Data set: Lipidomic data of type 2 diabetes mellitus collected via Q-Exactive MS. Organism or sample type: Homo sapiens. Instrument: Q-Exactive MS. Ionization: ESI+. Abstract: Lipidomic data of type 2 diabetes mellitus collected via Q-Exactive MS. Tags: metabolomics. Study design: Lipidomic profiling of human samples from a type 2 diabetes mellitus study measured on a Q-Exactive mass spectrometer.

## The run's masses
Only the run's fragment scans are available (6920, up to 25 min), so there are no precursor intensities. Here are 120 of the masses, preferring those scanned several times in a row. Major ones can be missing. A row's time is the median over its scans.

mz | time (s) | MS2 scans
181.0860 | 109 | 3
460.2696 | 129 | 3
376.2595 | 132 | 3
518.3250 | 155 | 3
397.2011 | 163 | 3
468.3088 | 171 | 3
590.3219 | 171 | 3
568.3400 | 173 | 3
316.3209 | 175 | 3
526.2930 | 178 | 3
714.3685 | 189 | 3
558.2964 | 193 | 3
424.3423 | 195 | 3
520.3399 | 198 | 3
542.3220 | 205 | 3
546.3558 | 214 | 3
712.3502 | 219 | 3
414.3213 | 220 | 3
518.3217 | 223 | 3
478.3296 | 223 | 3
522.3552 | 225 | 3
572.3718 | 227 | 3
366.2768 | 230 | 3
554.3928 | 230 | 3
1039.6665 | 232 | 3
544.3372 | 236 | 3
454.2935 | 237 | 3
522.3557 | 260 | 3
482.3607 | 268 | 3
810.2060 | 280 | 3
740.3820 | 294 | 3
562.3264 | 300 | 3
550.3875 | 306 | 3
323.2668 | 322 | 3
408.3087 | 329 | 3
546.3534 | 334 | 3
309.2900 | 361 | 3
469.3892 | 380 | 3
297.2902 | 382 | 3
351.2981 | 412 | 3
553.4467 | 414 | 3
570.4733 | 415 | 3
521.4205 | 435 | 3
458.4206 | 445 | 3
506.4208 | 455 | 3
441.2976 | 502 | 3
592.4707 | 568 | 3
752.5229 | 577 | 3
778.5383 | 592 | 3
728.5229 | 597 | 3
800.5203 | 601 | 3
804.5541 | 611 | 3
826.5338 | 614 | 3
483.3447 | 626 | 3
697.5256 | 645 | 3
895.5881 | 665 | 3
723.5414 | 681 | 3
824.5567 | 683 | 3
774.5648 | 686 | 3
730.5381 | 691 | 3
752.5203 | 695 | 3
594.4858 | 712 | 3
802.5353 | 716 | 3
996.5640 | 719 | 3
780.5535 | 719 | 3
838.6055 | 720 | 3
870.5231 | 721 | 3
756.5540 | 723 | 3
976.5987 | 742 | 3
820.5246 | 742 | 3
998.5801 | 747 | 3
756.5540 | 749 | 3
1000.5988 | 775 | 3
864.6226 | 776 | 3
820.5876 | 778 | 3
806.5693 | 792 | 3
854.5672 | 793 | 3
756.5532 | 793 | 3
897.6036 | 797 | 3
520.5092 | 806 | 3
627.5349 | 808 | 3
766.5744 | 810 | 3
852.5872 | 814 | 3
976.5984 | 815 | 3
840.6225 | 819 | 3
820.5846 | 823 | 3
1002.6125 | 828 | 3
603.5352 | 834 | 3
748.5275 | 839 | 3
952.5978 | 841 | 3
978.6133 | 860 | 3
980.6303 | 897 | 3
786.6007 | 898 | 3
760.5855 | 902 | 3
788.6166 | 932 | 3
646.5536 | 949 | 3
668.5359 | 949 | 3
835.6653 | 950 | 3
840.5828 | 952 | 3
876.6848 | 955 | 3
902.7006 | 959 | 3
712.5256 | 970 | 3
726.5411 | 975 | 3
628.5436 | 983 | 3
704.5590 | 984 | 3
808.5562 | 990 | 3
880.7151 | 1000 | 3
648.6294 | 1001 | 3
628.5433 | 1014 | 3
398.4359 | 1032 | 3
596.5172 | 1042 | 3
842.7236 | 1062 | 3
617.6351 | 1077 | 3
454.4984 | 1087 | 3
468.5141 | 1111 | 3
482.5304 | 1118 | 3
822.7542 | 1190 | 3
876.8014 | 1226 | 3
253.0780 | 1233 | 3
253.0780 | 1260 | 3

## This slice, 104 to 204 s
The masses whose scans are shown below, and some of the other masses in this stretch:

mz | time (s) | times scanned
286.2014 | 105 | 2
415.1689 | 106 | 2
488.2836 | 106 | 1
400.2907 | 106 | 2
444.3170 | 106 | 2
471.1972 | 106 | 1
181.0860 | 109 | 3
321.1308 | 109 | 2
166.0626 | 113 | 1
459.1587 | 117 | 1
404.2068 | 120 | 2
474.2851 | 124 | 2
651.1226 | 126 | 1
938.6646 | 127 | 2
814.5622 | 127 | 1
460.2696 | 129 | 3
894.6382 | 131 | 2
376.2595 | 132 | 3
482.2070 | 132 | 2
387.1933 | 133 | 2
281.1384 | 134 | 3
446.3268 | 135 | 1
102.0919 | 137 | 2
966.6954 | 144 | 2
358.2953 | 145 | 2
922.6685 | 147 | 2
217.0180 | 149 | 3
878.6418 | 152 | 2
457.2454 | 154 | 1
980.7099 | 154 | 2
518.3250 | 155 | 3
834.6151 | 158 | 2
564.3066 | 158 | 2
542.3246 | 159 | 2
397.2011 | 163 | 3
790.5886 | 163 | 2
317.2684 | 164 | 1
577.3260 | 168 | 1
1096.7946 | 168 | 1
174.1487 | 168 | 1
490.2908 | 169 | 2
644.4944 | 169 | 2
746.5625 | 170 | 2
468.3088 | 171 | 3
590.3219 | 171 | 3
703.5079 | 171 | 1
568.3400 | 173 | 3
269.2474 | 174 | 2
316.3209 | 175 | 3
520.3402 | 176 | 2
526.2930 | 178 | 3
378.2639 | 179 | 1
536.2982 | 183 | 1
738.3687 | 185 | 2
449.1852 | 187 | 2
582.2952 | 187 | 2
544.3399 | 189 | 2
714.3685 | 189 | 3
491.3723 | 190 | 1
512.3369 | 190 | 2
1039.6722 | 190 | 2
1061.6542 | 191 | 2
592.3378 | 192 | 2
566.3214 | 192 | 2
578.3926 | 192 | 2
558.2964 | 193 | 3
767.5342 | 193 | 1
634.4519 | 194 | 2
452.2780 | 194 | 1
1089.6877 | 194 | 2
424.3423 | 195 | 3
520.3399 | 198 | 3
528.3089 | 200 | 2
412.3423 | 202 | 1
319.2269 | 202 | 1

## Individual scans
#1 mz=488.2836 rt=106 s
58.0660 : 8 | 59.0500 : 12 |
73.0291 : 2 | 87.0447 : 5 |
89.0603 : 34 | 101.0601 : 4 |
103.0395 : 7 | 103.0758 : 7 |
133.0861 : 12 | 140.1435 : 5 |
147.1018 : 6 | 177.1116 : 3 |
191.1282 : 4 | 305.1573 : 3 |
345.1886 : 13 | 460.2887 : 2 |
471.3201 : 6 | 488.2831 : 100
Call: Small ions: 147.1018 C7H15O3+, 140.1435 C9H18N+, 133.0861 C6H13O3+, 103.0758 C5H11O2+, 103.0395 C4H7O3+, 101.0601 C5H9O2+, 89.0603 C4H9O2+, 87.0447 C4H7O2+, 73.0291 C3H5O2+. Commonly read as 133.0861 (polyethylene glycol unit), 89.0603 (polyethylene glycol unit), though other structures fit. Formula candidates: C22H43NNaO9+, score 0.14. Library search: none.

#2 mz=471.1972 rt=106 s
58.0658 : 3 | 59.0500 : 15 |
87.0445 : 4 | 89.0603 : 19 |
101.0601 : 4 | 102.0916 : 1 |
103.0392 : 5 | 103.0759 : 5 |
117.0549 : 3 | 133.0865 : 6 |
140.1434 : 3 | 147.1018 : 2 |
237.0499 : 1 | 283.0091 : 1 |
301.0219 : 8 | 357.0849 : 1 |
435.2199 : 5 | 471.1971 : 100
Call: Small ions: 147.1018 C7H15O3+, 140.1434 C9H18N+, 133.0865 C6H13O3+, 117.0549 C5H9O3+, 103.0759 C5H11O2+, 103.0392 C4H7O3+, 102.0916 C5H12NO+, 101.0601 C5H9O2+, 89.0603 C4H9O2+, 87.0445 C4H7O2+, 58.0658 C3H8N+. Commonly read as 133.0865 (polyethylene glycol unit), 89.0603 (polyethylene glycol unit), though other structures fit. No confident formula. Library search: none.

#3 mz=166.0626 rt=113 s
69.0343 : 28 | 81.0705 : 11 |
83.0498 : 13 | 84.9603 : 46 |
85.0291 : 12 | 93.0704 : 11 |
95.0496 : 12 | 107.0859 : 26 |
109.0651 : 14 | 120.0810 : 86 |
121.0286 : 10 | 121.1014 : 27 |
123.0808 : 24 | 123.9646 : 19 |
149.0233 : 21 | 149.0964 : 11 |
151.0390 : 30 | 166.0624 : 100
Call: Small ions: 109.0651 C7H9O+, 95.0496 C6H7O+, 93.0704 C7H9+, 85.0291 C4H5O2+, 83.0498 C5H7O+, 69.0343 C4H5O+. No confident formula. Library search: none.

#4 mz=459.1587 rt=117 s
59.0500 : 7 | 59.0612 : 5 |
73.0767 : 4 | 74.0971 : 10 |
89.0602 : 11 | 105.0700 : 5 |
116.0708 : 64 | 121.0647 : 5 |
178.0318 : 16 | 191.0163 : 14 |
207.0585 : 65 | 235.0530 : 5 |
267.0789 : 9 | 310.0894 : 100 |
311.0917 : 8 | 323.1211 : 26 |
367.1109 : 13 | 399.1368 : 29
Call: C23H27N2O6S+; most likely C23H26N2O6S as [M+H]+. No structure assigned.
Peak formulas, by exact mass:
- 59.0500 C3H7O+
- 59.0612 C2H7N2+
- 73.0767 C3H9N2+
- 74.0971 C4H12N+
- 105.0700 C8H9+
- 116.0708 C5H10NO2+
- 121.0647 C8H9O+
- 178.0318 C9H8NOS+
- 191.0163 C10H7O2S+
- 207.0585 C10H11N2OS+
- 367.1109 C17H21NO6S+•
Chance of each structure for C23H26N2O6S [M+H]+:
- COC(=O)N(C)CCN1C(=O)C(OC(C)=O)C(c2ccc(OC)cc2)Sc2ccccc21 (in silico), p=22%
- something else, p=78%

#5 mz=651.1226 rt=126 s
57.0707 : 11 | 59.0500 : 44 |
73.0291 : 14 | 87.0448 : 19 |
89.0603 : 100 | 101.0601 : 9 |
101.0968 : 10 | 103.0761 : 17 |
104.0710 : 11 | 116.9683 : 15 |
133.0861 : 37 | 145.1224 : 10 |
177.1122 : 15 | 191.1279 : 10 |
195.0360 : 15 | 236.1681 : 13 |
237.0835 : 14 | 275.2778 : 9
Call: Small ions: 145.1224 C8H17O2+, 133.0861 C6H13O3+, 104.0710 C4H10NO2+, 103.0761 C5H11O2+, 101.0968 C6H13O+, 101.0601 C5H9O2+, 89.0603 C4H9O2+, 87.0448 C4H7O2+, 73.0291 C3H5O2+. Commonly read as 133.0861 (polyethylene glycol unit), 89.0603 (polyethylene glycol unit), though other structures fit. No confident formula. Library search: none.

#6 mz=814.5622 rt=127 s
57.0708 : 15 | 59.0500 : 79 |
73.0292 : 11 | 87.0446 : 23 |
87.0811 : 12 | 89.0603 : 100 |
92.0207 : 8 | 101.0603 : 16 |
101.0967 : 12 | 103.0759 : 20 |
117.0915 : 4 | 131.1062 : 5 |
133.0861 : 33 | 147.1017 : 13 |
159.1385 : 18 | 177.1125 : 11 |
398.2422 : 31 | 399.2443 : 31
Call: Small ions: 159.1385 C9H19O2+, 147.1017 C7H15O3+, 133.0861 C6H13O3+, 103.0759 C5H11O2+, 101.0967 C6H13O+, 101.0603 C5H9O2+, 89.0603 C4H9O2+, 87.0811 C5H11O+, 87.0446 C4H7O2+, 73.0292 C3H5O2+. Commonly read as 133.0861 (polyethylene glycol unit), 89.0603 (polyethylene glycol unit), though other structures fit. No confident formula. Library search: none.

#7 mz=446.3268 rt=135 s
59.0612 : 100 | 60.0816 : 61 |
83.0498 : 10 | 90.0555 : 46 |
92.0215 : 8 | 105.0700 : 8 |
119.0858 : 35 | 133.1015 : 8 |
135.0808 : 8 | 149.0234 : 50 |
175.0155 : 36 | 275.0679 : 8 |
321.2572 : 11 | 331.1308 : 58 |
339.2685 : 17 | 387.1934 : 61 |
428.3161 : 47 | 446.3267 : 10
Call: Composition C27H44NO4+; not identified further.
Peak formulas, by exact mass:
- 60.0816 C3H10N+
- 83.0498 C5H7O+
- 90.0555 C3H8NO2+
- 105.0700 C8H9+
- 119.0858 C9H11+
- 133.1015 C10H13+
- 135.0808 C9H11O+
- 149.0234 C8H5O3+
- 339.2685 C24H35O+
- 428.3161 C27H42NO3+ (H2O lost)
- 446.3267 C27H44NO4+ precursor

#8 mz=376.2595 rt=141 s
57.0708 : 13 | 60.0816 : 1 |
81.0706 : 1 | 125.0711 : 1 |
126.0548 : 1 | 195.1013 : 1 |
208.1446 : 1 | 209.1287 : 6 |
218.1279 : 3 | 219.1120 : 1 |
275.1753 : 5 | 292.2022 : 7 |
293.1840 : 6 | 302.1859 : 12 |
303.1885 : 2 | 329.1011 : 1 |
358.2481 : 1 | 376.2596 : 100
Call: [M+H]+ of C21H33N3O3, probably CC(C)(C)C(=O)Nc1cc(NC(=O)C(C)(C)C)cc(NC(=O)C(C)(C)C)c1.

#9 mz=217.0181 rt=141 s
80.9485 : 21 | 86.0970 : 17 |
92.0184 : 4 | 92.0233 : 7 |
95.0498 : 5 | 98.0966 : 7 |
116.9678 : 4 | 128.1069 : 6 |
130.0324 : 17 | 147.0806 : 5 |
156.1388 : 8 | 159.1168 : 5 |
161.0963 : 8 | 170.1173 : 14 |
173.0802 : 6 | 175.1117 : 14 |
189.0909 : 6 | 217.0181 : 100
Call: Small ions: 95.0498 C6H7O+. No confident formula. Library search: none.

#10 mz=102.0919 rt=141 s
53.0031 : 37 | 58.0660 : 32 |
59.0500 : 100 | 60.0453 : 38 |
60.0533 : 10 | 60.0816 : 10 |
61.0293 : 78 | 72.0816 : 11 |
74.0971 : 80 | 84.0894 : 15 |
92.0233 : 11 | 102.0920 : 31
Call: Best ion formula, uncertain: C5H12NO+.
Peak formulas, by exact mass:
- 58.0660 C3H8N+ (C2H4O lost)
- 59.0500 C3H7O+ (C2H5N lost)
- 60.0453 C2H6NO+ (C3H6 lost)
- 60.0816 C3H10N+ (C2H2O lost)
- 72.0816 C4H10N+ (CH2O lost)
- 74.0971 C4H12N+ (CO lost)
- 102.0920 C5H12NO+ precursor

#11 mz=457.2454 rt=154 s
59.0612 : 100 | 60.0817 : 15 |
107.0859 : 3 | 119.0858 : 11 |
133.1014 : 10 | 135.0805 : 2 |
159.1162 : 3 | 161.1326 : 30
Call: Small ions: 161.1326 C12H17+, 133.1014 C10H13+, 119.0858 C9H11+. No confident formula. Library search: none.

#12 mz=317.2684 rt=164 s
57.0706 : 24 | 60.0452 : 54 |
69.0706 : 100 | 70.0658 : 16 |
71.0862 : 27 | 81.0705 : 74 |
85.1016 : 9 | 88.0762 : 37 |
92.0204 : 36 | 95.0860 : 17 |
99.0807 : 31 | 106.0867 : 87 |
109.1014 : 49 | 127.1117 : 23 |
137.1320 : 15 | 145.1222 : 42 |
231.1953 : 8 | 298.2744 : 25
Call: Small ions: 127.1117 C8H15O+, 109.1014 C8H13+, 106.0867 C4H12NO2+, 99.0807 C6H11O+, 95.0860 C7H11+, 88.0762 C4H10NO+, 85.1016 C6H13+, 81.0705 C6H9+, 71.0862 C5H11+, 70.0658 C4H8N+, 69.0706 C5H9+, 57.0706 C4H9+. Commonly read as 70.0658 (proline immonium), though other structures fit. No confident formula. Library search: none.

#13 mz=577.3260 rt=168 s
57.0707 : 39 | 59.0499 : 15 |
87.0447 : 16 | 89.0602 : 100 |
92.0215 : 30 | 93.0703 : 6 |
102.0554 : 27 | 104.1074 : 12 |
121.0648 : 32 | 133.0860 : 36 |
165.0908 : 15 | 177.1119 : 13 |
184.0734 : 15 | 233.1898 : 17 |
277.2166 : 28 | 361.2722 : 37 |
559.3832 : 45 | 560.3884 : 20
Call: Best ion formula, uncertain: C27H50N2O9P+. Another ion of the same compound would help confirm this.
Peak formulas, by exact mass:
- 57.0707 C4H9+
- 59.0499 C3H7O+
- 87.0447 C4H7O2+
- 89.0602 C4H9O2+
- 93.0703 C7H9+
- 102.0554 C4H8NO2+
- 104.1074 C5H14NO+
- 121.0648 C8H9O+
- 133.0860 C6H13O3+
- 165.0908 C10H13O2+
- 177.1119 C8H17O4+
- 184.0734 C5H15NO4P+
- 277.2166 C18H29O2+

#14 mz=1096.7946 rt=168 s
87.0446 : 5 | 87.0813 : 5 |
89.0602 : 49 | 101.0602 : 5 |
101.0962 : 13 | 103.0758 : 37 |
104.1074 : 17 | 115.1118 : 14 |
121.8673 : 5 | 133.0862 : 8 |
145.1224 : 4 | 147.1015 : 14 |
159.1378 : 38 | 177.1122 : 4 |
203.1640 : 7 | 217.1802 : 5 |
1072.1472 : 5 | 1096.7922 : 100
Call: Small ions: 145.1224 C8H17O2+, 133.0862 C6H13O3+, 115.1118 C7H15O+, 104.1074 C5H14NO+, 103.0758 C5H11O2+, 101.0962 C6H13O+, 101.0602 C5H9O2+, 89.0602 C4H9O2+, 87.0446 C4H7O2+. Commonly read as 133.0862 (polyethylene glycol unit), 104.1074 (choline), 89.0602 (polyethylene glycol unit), though other structures fit. No confident formula. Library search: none.

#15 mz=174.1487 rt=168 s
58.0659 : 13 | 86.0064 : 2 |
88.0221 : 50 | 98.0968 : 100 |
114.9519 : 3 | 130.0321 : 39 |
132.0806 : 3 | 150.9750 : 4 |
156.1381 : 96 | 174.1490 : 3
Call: Composition C9H20NO2+; not identified further.
Peak formulas, by exact mass:
- 58.0659 C3H8N+
- 98.0968 C6H12N+ (C3H8O2 lost)
- 156.1381 C9H18NO+ (H2O lost)
- 174.1490 C9H20NO2+ precursor

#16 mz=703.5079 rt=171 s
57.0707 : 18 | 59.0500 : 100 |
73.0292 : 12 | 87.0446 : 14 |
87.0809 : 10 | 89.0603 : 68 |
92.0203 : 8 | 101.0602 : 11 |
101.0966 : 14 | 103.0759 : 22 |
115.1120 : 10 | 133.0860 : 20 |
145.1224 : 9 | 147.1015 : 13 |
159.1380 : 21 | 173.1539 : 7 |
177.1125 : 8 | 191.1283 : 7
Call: Small ions: 173.1539 C10H21O2+, 145.1224 C8H17O2+, 133.0860 C6H13O3+, 115.1120 C7H15O+, 103.0759 C5H11O2+, 101.0966 C6H13O+, 101.0602 C5H9O2+, 89.0603 C4H9O2+, 87.0809 C5H11O+, 87.0446 C4H7O2+. Commonly read as 133.0860 (polyethylene glycol unit), 89.0603 (polyethylene glycol unit), though other structures fit. No confident formula. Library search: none.

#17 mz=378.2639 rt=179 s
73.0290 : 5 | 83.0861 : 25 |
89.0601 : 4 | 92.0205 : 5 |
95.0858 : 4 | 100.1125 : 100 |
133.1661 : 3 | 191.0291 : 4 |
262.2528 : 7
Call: Composition C22H36NO4+; not identified further.
Peak formulas, by exact mass:
- 73.0290 C3H5O2+
- 83.0861 C6H11+
- 100.1125 C6H14N+

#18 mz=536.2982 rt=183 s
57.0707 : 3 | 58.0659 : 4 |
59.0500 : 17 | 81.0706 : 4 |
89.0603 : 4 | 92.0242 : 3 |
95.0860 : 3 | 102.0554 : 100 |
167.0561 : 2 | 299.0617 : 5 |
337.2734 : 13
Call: Small ions: 102.0554 C4H8NO2+. Formula candidates: C30H43NNaO6+, score 0.08. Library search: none.

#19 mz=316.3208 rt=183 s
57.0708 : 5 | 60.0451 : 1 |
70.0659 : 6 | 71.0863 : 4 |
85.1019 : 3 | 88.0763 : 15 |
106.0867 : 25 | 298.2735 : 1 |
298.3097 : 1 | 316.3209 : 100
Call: Composition C19H42NO2+; not identified further.
Peak formulas, by exact mass:
- 57.0708 C4H9+
- 71.0863 C5H11+
- 85.1019 C6H13+
- 316.3209 C19H42NO2+ precursor

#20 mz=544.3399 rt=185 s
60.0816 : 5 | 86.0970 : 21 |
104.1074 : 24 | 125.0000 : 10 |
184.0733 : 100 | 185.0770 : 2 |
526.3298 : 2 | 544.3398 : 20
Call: Level 3: LPC 20:4 | C28H50NO7P | [M+H]+.
Peak formulas, by exact mass:
- 60.0816 C3H10N+
- 86.0970 C5H12N+
- 104.1074 C5H14NO+
- 125.0000 C2H6O4P+
- 184.0733 C5H15NO4P+
- 544.3398 C28H51NO7P+ precursor

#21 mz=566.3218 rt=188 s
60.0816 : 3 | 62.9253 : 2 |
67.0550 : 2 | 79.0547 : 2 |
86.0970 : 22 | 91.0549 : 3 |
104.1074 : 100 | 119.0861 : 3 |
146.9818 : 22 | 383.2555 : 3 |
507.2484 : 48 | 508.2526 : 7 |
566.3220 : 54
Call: Comes out with scan 20, and the two masses fit one molecule, C28H50NO7P, as [M+H]+ there and [M+Na]+ here. So this ion is probably C28H50NNaO7P+.
Peak formulas, by exact mass:
- 86.0970 C5H12N+
- 104.1074 C5H14NO+
- 146.9818 C2H5NaO4P+
- 507.2484 C25H41NaO7P+ (C3H9N lost)
- 566.3220 C28H50NNaO7P+ precursor

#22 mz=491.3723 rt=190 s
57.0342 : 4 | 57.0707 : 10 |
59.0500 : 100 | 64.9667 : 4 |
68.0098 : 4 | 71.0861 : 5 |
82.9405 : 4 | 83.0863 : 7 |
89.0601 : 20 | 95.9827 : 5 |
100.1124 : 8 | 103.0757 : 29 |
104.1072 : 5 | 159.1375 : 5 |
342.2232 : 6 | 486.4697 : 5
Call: Small ions: 103.0757 C5H11O2+, 100.1124 C6H14N+, 89.0601 C4H9O2+, 83.0863 C6H11+. Commonly read as 89.0601 (polyethylene glycol unit), though other structures fit. No confident formula. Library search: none.

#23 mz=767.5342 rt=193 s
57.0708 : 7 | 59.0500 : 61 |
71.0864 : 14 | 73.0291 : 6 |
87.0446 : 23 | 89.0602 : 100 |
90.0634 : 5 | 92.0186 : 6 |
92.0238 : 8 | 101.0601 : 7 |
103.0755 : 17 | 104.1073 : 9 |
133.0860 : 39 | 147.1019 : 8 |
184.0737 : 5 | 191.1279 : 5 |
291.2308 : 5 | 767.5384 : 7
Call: Best ion formula, uncertain: C39H76NO13+. What was isolated is the M+1 isotope of that ion.

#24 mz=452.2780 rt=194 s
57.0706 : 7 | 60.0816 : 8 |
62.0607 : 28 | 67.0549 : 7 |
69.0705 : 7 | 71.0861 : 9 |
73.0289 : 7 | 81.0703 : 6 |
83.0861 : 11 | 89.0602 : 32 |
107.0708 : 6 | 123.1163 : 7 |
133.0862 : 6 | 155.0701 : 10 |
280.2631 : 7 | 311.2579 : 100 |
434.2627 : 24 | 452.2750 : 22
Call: lysophosphatidylethanolamine; LPE 16:1; C21H42NO7P; [M+H]+. The chain is known only by its carbons and double bonds.
Peak formulas, by exact mass:
- 57.0706 C4H9+
- 62.0607 C2H8NO+
- 67.0549 C5H7+
- 69.0705 C5H9+
- 71.0861 C5H11+
- 73.0289 C3H5O2+
- 81.0703 C6H9+
- 83.0861 C6H11+
- 89.0602 C4H9O2+
- 107.0708 C4H11O3+
- 123.1163 C9H15+
- 133.0862 C6H13O3+
- 155.0701 C8H11O3+
- 452.2750 C21H43NO7P+ precursor

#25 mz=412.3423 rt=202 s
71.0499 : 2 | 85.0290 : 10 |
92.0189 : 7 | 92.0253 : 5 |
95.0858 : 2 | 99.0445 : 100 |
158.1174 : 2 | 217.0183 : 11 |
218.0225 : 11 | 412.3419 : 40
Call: A weak lead: CAR 17:1, C24H46NO4, [M]+.
Peak formulas, by exact mass:
- 85.0290 C4H5O2+
- 99.0445 C5H7O2+
- 412.3419 C24H46NO4+ precursor

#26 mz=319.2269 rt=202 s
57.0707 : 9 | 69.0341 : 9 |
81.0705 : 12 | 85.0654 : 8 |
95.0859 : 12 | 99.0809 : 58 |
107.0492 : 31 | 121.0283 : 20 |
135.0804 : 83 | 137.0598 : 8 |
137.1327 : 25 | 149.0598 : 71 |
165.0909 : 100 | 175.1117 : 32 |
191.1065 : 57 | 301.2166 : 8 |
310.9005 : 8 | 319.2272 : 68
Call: C20H31O3+; most likely C20H30O3 as [M+H]+. No structure assigned.
Peak formulas, by exact mass:
- 57.0707 C4H9+
- 69.0341 C4H5O+
- 81.0705 C6H9+
- 85.0654 C5H9O+
- 95.0859 C7H11+
- 99.0809 C6H11O+
- 107.0492 C7H7O+
- 121.0283 C7H5O2+
- 135.0804 C9H11O+
- 137.0598 C8H9O2+
- 137.1327 C10H17+
- 149.0598 C9H9O2+
- 165.0909 C10H13O2+
- 175.1117 C12H15O+
- 191.1065 C12H15O2+
- 301.2166 C20H29O2+ (H2O lost)
- 319.2272 C20H31O3+ precursor

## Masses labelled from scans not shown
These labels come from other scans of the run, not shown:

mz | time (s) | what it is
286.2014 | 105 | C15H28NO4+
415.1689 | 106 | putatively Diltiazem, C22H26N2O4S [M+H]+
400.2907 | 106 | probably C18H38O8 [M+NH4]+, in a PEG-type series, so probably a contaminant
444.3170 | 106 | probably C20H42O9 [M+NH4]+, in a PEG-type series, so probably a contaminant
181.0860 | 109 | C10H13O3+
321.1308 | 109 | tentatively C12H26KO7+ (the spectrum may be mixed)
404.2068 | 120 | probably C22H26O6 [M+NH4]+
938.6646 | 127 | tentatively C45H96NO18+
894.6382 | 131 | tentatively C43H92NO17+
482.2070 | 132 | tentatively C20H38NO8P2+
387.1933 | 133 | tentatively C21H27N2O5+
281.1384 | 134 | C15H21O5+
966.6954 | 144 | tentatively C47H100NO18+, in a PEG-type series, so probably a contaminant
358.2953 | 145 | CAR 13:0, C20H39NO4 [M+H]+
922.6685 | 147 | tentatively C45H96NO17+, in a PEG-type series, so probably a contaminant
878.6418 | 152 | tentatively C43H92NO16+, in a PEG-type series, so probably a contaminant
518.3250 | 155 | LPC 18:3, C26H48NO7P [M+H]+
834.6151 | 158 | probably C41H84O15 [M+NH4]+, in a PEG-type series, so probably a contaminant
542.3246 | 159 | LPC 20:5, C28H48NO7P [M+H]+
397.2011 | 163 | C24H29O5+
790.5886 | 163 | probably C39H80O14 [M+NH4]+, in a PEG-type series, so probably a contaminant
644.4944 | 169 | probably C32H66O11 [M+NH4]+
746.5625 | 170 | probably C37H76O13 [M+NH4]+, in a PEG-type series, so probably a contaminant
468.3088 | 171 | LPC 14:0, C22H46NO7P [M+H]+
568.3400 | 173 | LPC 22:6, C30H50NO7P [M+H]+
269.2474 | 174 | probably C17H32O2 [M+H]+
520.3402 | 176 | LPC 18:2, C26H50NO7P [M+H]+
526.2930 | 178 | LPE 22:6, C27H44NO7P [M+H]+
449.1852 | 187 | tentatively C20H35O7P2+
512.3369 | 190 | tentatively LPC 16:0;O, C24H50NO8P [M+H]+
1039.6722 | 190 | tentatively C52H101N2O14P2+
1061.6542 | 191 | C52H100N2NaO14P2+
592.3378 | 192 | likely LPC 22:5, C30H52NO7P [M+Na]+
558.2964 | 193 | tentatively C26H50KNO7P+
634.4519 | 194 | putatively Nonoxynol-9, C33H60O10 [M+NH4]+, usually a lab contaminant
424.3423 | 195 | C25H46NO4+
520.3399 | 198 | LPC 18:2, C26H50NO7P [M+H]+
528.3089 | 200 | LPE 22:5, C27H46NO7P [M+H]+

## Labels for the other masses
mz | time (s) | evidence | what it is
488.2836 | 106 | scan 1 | unknown
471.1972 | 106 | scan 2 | unknown
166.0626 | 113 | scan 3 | unknown
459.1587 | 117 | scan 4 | probably C23H26N2O6S [M+H]+
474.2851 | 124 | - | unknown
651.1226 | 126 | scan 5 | unknown
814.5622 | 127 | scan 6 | unknown
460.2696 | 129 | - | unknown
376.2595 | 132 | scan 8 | likely CC(C)(C)C(=O)Nc1cc(NC(=O)C(C)(C)C)cc(NC(=O)C(C)(C)C)c1, C21H33N3O3 [M+H]+, usually a lab contaminant
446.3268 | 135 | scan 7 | C27H44NO4+
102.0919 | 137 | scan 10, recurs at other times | tentatively C5H12NO+ (perhaps background, or a peak's tail)
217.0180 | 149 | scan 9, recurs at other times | unknown (perhaps background, or a peak's tail)
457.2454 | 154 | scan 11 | unknown
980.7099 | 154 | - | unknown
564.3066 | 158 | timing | probably [M+Na]+ of the molecule that gives 542.3246 (LPC 20:5)
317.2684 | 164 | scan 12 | unknown
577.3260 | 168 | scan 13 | tentatively C27H50N2O9P+
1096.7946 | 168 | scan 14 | unknown
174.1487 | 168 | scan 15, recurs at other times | C9H20NO2+ (perhaps background, or a peak's tail)
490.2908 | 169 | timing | probably [M+Na]+ of the molecule that gives 468.3088 (LPC 14:0)
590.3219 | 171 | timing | probably [M+Na]+ of the molecule that gives 568.3400 (LPC 22:6)
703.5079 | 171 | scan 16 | unknown
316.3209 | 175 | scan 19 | C19H42NO2+
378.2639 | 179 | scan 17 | C22H36NO4+
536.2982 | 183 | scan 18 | unknown
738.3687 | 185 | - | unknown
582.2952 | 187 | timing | probably [M+K]+ of the molecule that gives 544.3399 (LPC 20:4)
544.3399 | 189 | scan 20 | LPC 20:4, C28H50NO7P [M+H]+
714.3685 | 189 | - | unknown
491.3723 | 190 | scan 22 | unknown
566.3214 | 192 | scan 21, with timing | probably [M+Na]+ of the molecule that gives 544.3399 (LPC 20:4)
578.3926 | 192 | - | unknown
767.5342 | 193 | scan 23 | perhaps an isotope peak of C39H76NO13+
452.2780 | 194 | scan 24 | LPE 16:1, C21H42NO7P [M+H]+
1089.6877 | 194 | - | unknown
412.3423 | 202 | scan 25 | tentatively CAR 17:1, C24H46NO4 [M]+
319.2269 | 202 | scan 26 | probably C20H30O3 [M+H]+

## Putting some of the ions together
- At 159 s, 2 masses probably come from one molecule, LPC 20:5 (C28H48NO7P): 542.3246 [M+H]+ and 564.3066 [M+Na]+.
- At 171 s, 2 masses probably come from one molecule, LPC 14:0 (C22H46NO7P): 468.3088 [M+H]+ and 490.2908 [M+Na]+.
- At 173 s, 2 masses probably come from one molecule, LPC 22:6 (C30H50NO7P): 568.3400 [M+H]+ and 590.3219 [M+Na]+.
- At 189 s, 3 masses probably come from one molecule, LPC 20:4 (C28H50NO7P): 544.3399 [M+H]+, 566.3214 [M+Na]+ and 582.2952 [M+K]+.